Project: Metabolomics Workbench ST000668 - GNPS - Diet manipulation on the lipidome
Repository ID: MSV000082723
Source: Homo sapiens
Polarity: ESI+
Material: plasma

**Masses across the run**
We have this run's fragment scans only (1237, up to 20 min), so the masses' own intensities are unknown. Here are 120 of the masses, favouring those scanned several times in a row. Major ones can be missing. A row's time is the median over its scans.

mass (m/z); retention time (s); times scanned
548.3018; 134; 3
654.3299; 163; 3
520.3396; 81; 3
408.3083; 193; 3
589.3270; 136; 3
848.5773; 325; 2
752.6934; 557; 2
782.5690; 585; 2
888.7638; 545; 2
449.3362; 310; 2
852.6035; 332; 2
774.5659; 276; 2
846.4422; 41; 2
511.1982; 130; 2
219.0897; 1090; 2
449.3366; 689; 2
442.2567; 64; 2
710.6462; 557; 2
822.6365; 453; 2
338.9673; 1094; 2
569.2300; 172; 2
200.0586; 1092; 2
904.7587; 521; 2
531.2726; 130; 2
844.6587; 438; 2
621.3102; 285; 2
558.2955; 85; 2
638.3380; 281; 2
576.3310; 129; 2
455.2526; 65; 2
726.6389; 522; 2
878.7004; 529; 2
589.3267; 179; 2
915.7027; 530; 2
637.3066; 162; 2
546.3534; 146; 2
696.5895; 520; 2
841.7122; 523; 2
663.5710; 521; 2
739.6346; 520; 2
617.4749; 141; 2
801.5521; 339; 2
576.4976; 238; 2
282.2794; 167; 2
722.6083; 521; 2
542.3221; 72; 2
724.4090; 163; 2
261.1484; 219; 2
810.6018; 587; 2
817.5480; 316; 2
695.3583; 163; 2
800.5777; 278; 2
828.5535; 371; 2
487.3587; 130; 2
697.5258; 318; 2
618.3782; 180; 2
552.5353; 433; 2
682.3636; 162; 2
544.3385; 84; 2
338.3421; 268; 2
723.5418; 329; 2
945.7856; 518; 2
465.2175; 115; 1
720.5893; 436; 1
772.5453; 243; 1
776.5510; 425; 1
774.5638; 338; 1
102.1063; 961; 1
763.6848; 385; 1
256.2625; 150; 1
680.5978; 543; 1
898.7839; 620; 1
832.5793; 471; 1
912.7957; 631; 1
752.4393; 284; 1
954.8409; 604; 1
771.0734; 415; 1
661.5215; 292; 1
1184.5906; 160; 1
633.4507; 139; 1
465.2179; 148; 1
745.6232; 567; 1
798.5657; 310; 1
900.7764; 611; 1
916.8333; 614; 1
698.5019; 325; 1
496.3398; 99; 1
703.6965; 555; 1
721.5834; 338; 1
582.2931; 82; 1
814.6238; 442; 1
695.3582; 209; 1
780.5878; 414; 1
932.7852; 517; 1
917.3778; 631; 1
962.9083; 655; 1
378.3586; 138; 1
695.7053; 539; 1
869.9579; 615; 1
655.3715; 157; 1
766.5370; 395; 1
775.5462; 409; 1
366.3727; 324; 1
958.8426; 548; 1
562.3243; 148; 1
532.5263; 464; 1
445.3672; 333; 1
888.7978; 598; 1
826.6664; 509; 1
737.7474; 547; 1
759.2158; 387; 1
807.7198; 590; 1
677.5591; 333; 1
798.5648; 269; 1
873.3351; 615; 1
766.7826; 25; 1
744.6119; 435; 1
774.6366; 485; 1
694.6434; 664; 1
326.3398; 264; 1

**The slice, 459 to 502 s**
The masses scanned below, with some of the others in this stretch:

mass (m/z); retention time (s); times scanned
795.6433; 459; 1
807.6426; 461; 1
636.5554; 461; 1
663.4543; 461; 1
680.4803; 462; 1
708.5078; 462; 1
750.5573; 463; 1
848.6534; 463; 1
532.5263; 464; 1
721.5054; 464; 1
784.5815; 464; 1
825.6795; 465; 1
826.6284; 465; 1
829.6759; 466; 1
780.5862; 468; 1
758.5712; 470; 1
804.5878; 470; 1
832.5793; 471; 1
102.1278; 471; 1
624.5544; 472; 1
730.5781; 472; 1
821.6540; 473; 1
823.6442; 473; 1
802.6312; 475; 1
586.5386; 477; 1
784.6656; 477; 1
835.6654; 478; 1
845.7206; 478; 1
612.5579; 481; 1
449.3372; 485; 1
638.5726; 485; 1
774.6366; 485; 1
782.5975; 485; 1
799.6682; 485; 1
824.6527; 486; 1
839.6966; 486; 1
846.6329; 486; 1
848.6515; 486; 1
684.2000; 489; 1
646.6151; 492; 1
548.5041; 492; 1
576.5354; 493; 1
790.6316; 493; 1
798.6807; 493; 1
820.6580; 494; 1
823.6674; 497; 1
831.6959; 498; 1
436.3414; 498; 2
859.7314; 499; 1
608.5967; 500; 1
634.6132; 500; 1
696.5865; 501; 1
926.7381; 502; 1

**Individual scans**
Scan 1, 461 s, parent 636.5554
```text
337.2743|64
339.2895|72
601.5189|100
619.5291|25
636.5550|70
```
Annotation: [M+NH4]+ of DG 18:1_18:2, C39H70O5 (rule-based lipid annotation).
Peak formulas, by exact mass: 337.2743 C21H37O3+ | 339.2895 C21H39O3+ | 601.5189 C39H69O4+ (H2O + NH3 lost) | 619.5291 C39H71O5+ (NH3 lost) | 636.5550 precursor

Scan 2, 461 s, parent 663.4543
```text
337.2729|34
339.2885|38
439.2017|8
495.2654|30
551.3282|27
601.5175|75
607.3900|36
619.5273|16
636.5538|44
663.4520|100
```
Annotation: Likely formula C42H63O4P ([M+H]+, ion C42H64O4P+).

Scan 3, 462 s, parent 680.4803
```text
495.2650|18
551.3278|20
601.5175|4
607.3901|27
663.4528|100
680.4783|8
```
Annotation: Elutes with scan 2, and together they fit one molecule, C42H63O4P, as [M+H]+ there and [M+NH4]+ here. Likely Tris(2,4-di-tert-butylphenyl)phosphate, CC(C)(C)c1ccc(OP(=O)(Oc2ccc(C(C)(C)C)cc2C(C)(C)C)Oc2ccc(C(C)(C)C)cc2C(C)(C)C)c(C(C)(C)C)c1 (C42H63O4P, [M+NH4]+). Confidence 0.73.
Peak formulas, by exact mass: 495.2650 C30H40O4P+ | 551.3278 C34H48O4P+ | 607.3901 C38H56O4P+ (C4H11N lost) | 663.4528 C42H64O4P+ (NH3 lost) | 680.4783 precursor
Ranked candidates for C42H63O4P [M+NH4]+: Tris(2,4-di-tert-butylphenyl)phosphate, CC(C)(C)c1ccc(OP(=O)(Oc2ccc(C(C)(C)C)cc2C(C)(C)C)Oc2ccc(C(C)(C)C)cc2C(C)(C)C)c(C(C)(C)C)c1: 0.73 | tris(3,5-ditert-butylphenyl) phosphate, CC(C)(C)c1cc(OP(=O)(Oc2cc(C(C)(C)C)cc(C(C)(C)C)c2)Oc2cc(C(C)(C)C)cc(C(C)(C)C)c2)cc(C(C)(C)C)c1: 0.04 | other: 0.23

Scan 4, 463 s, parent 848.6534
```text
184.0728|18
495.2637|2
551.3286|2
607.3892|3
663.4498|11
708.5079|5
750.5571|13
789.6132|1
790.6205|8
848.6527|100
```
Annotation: Lipid: PC O-42:6 (C50H90NO7P, [M+H]+).
Peak formulas, by exact mass: 184.0728 C5H15NO4P+ | 708.5079 C41H73O7P+• | 750.5571 C47H77NO4P+ | 789.6132 C48H86O6P+ (C2H5NO lost) | 790.6205 C48H87O6P+• | 848.6527 precursor

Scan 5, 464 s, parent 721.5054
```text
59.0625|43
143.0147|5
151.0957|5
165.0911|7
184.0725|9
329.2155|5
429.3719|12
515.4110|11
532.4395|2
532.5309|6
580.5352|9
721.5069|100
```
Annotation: Best ion formula, uncertain: C44H70N2O4P+. Another ion of the same compound would help confirm this.

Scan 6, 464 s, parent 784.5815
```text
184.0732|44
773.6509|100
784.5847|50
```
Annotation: Best ion formula, uncertain: C44H83NO8P+. Much of the strong signal is not assigned to this ion.

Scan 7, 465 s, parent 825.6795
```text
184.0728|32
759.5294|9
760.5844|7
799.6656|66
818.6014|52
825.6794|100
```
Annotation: A weak lead: SM 43:3;O2, C48H93N2O6P, [M+H]+. This scan alone may not settle the call. Confidence 0.68.
Peak formulas, by exact mass: 184.0728 C5H15NO4P+ | 799.6656 C46H92N2O6P+ (C2H2 lost) | 825.6794 precursor

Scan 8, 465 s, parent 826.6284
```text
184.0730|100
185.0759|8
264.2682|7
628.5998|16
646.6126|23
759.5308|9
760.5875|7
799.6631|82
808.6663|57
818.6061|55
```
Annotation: Best ion formula, uncertain: C47H89NO8P+. This scan alone may not settle the call.

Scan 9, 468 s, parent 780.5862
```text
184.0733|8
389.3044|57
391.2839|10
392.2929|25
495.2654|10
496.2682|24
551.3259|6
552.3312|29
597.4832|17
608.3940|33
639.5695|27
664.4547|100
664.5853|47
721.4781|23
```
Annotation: Composition C45H83NO7P+; not identified further. This scan alone may not settle the call.

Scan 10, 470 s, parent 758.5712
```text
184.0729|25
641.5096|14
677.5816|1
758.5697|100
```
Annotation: Lipid PC 34:2 (C42H80NO8P, [M+H]+); chains and positions are not fixed. Confidence 0.92.
Peak formulas, by exact mass: 184.0729 C5H15NO4P+ | 758.5697 precursor

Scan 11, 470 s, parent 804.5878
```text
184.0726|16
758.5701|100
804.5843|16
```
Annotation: Best ion formula, uncertain: C47H83NO7P+. This scan alone may not settle the call. Much of the strong signal is not assigned to this ion.

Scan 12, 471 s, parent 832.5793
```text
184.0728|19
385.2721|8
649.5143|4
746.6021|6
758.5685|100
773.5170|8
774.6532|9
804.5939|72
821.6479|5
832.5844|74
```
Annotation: A weak lead: PC 38:4, C46H84NO8P, [M+Na]+. Another ion of the same compound would help confirm this. Confidence 0.58.

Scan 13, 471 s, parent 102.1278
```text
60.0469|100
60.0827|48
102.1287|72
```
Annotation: Best ion formula, uncertain: C6H16N+. Much of the strong signal is not assigned to this ion.

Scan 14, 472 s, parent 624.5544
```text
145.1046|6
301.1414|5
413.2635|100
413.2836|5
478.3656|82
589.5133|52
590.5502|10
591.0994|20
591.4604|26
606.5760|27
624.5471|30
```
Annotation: Best ion formula, uncertain: C38H74NO5+. Much of the strong signal is not assigned to this ion.

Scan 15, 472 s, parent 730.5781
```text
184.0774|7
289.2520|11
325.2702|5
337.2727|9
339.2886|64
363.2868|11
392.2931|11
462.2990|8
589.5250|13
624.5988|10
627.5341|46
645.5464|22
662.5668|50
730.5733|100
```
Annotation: Best ion formula, uncertain: C41H81NO7P+. This scan alone may not settle the call. Confidence 0.84.
Peak formulas, by exact mass: 289.2520 C20H33O+ | 337.2727 C21H37O3+ | 339.2886 C21H39O3+ | 462.2990 C23H45NO6P+ | 627.5341 C41H71O4+ | 730.5733 precursor

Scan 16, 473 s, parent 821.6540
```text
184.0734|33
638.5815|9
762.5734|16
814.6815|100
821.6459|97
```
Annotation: Best ion formula, uncertain: C46H91N2NaO6P+.

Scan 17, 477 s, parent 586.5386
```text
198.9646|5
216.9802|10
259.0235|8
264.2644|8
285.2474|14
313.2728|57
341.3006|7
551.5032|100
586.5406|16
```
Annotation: Fragments are those of a diacylglycerol. Mass fits DG 16:0_16:0, C35H68O5, as [M+NH4]+. The spectrum gives chain length, not branching or attachment site.
Peak formulas, by exact mass: 313.2728 C19H37O3+ | 551.5032 C35H67O4+ (H2O + NH3 lost) | 586.5406 precursor

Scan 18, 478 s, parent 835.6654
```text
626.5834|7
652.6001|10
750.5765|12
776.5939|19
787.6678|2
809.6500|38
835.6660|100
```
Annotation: Likely formula C47H93N2O6P ([M+Na]+, ion C47H93N2NaO6P+). Confidence 0.96.
Peak formulas, by exact mass: 750.5765 C42H82NNaO6P+ (C5H11N lost) | 776.5939 C44H84NNaO6P+ (C3H9N lost) | 835.6660 precursor

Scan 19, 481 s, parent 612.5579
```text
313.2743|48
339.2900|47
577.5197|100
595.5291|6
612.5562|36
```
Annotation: The fragments point to diacylglycerol: DG 16:0_18:1, C37H70O5, [M+NH4]+.
Peak formulas, by exact mass: 313.2743 C19H37O3+ | 339.2900 C21H39O3+ | 577.5197 C37H69O4+ (H2O + NH3 lost) | 595.5291 C37H71O5+ (NH3 lost) | 612.5562 precursor

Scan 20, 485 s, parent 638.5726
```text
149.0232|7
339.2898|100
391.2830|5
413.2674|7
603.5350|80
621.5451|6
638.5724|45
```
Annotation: Fragments are those of a diacylglycerol. Mass fits DG 18:1_18:1, C39H72O5, as [M+NH4]+. Double-bond positions are not determined.
Peak formulas, by exact mass: 149.0232 C8H5O3+ | 339.2898 C21H39O3+ | 603.5350 C39H71O4+ (H2O + NH3 lost) | 621.5451 C39H73O5+ (NH3 lost) | 638.5724 precursor

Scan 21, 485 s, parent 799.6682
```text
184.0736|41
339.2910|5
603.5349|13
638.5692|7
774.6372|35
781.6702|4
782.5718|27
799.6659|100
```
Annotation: Level 3: SM 41:2;O2 | C46H91N2O6P | [M+H]+.
Peak formulas, by exact mass: 184.0736 C5H15NO4P+ | 799.6659 precursor

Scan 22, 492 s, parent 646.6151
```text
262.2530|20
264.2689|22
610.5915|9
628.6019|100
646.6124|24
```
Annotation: Likely formula C42H79NO3 ([M+H]+, ion C42H80NO3+). Confidence 0.99. Class: Sphingolipids.
Peak formulas, by exact mass: 262.2530 C18H32N+ | 264.2689 C18H34N+ | 610.5915 C42H76NO+ (2 H2O lost) | 628.6019 C42H78NO2+ (H2O lost) | 646.6124 precursor

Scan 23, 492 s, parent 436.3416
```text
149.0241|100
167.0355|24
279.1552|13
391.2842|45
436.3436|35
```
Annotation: Likely formula C26H42O4 ([M+NH4]+, ion C26H46NO4+). Confidence 0.94.
Peak formulas, by exact mass: 149.0241 C8H5O3+ | 391.2842 C24H39O4+ (C2H7N lost) | 436.3436 precursor

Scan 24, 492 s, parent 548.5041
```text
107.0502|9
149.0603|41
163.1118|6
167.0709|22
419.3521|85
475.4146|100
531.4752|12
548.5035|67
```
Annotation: Composition C35H66NO3+; not identified further. Confidence 1.00.
Peak formulas, by exact mass: 149.0603 C9H9O2+ | 163.1118 C11H15O+ | 167.0709 C9H11O3+ | 419.3521 C27H47O3+ | 475.4146 C31H55O3+ (C4H11N lost) | 531.4752 C35H63O3+ (NH3 lost) | 548.5035 precursor

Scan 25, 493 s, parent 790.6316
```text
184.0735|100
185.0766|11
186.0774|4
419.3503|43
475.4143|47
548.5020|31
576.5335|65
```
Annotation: Lipid: PC 36:0 (C44H88NO8P, [M+H]+).
Peak formulas, by exact mass: 184.0735 C5H15NO4P+ | 419.3503 C27H47O3+ | 548.5020 C35H66NO3+ | 576.5335 C37H70NO3+

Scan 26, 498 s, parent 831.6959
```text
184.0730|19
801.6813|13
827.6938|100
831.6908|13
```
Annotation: Best ion formula, uncertain: C47H96N2O7P+. Much of the strong signal is not assigned to this ion.

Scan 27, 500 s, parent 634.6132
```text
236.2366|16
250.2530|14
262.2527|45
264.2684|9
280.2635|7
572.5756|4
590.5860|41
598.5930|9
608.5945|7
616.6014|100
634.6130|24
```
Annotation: Composition C41H80NO3+; not identified further. Confidence 1.00.
Peak formulas, by exact mass: 236.2366 C16H30N+ | 250.2530 C17H32N+ | 262.2527 C18H32N+ | 264.2684 C18H34N+ | 280.2635 C18H34NO+ | 572.5756 C39H74NO+ (C2H6O2 lost) | 590.5860 C39H76NO2+ (C2H4O lost) | 598.5930 C41H76NO+ (2 H2O lost) | 608.5945 C39H78NO3+ (C2H2 lost) | 616.6014 C41H78NO2+ (H2O lost) | 634.6130 precursor

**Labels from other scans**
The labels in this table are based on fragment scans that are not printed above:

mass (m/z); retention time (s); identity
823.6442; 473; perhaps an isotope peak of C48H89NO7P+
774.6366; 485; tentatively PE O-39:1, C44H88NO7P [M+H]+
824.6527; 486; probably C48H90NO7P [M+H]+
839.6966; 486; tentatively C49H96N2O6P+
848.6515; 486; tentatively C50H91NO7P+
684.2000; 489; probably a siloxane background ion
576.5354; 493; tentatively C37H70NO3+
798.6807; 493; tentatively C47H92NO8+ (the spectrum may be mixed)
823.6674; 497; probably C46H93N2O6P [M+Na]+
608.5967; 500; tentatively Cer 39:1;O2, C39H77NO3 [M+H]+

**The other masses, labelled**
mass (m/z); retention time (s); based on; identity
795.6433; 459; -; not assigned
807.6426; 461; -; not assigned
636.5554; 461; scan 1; DG 18:1_18:2, C39H70O5 [M+NH4]+
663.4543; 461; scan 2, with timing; probably [M+H]+ of the molecule that gives 680.4803 (likely Tris(2,4-di-tert-butylphenyl)phosphate), usually a lab contaminant
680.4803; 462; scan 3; likely Tris(2,4-di-tert-butylphenyl)phosphate, C42H63O4P [M+NH4]+, usually a lab contaminant
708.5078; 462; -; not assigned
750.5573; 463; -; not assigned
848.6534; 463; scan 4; PC O-42:6, C50H90NO7P [M+H]+
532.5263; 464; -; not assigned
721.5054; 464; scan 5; tentatively C44H70N2O4P+
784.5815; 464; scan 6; tentatively C44H83NO8P+ (the spectrum may be mixed)
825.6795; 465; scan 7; tentatively SM 43:3;O2, C48H93N2O6P [M+H]+
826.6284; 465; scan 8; tentatively C47H89NO8P+
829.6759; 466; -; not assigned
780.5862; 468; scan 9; probably C45H83NO7P+
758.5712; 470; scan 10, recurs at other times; PC 34:2, C42H80NO8P [M+H]+ (perhaps background, or a peak's tail)
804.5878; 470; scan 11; tentatively C47H83NO7P+ (the spectrum may be mixed)
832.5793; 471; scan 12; tentatively PC 38:4, C46H84NO8P [M+Na]+
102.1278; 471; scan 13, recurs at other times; tentatively C6H16N+ (the spectrum may be mixed) (perhaps background, or a peak's tail)
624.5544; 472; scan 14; tentatively C38H74NO5+ (the spectrum may be mixed)
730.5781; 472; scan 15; tentatively C41H81NO7P+
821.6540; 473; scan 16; tentatively C46H91N2NaO6P+
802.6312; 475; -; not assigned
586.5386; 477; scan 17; DG 16:0_16:0, C35H68O5 [M+NH4]+
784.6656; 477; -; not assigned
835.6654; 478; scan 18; probably C47H93N2O6P [M+Na]+
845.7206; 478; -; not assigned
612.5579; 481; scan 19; DG 16:0_18:1, C37H70O5 [M+NH4]+
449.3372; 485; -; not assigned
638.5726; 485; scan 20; DG 18:1_18:1, C39H72O5 [M+NH4]+
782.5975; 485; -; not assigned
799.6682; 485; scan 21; SM 41:2;O2, C46H91N2O6P [M+H]+
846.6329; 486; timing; probably [M+Na]+ of the molecule that gives 824.6527 (C48H90NO7P)
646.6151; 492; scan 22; probably C42H79NO3 [M+H]+
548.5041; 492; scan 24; C35H66NO3+
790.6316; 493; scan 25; PC 36:0, C44H88NO8P [M+H]+
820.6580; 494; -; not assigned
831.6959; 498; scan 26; tentatively C47H96N2O7P+ (the spectrum may be mixed)
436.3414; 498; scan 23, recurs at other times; probably C26H42O4 [M+NH4]+ (perhaps background, or a peak's tail)
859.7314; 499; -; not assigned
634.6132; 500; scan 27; C41H80NO3+
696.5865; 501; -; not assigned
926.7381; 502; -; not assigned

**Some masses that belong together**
- At 462 s, 2 masses probably come from one molecule, likely Tris(2,4-di-tert-butylphenyl)phosphate (C42H63O4P), usually a lab contaminant: 680.4803 [M+NH4]+ and 663.4543 [M+H]+.
- At 486 s, 2 masses probably come from one molecule, C48H90NO7P: 824.6527 [M+H]+ and 846.6329 [M+Na]+.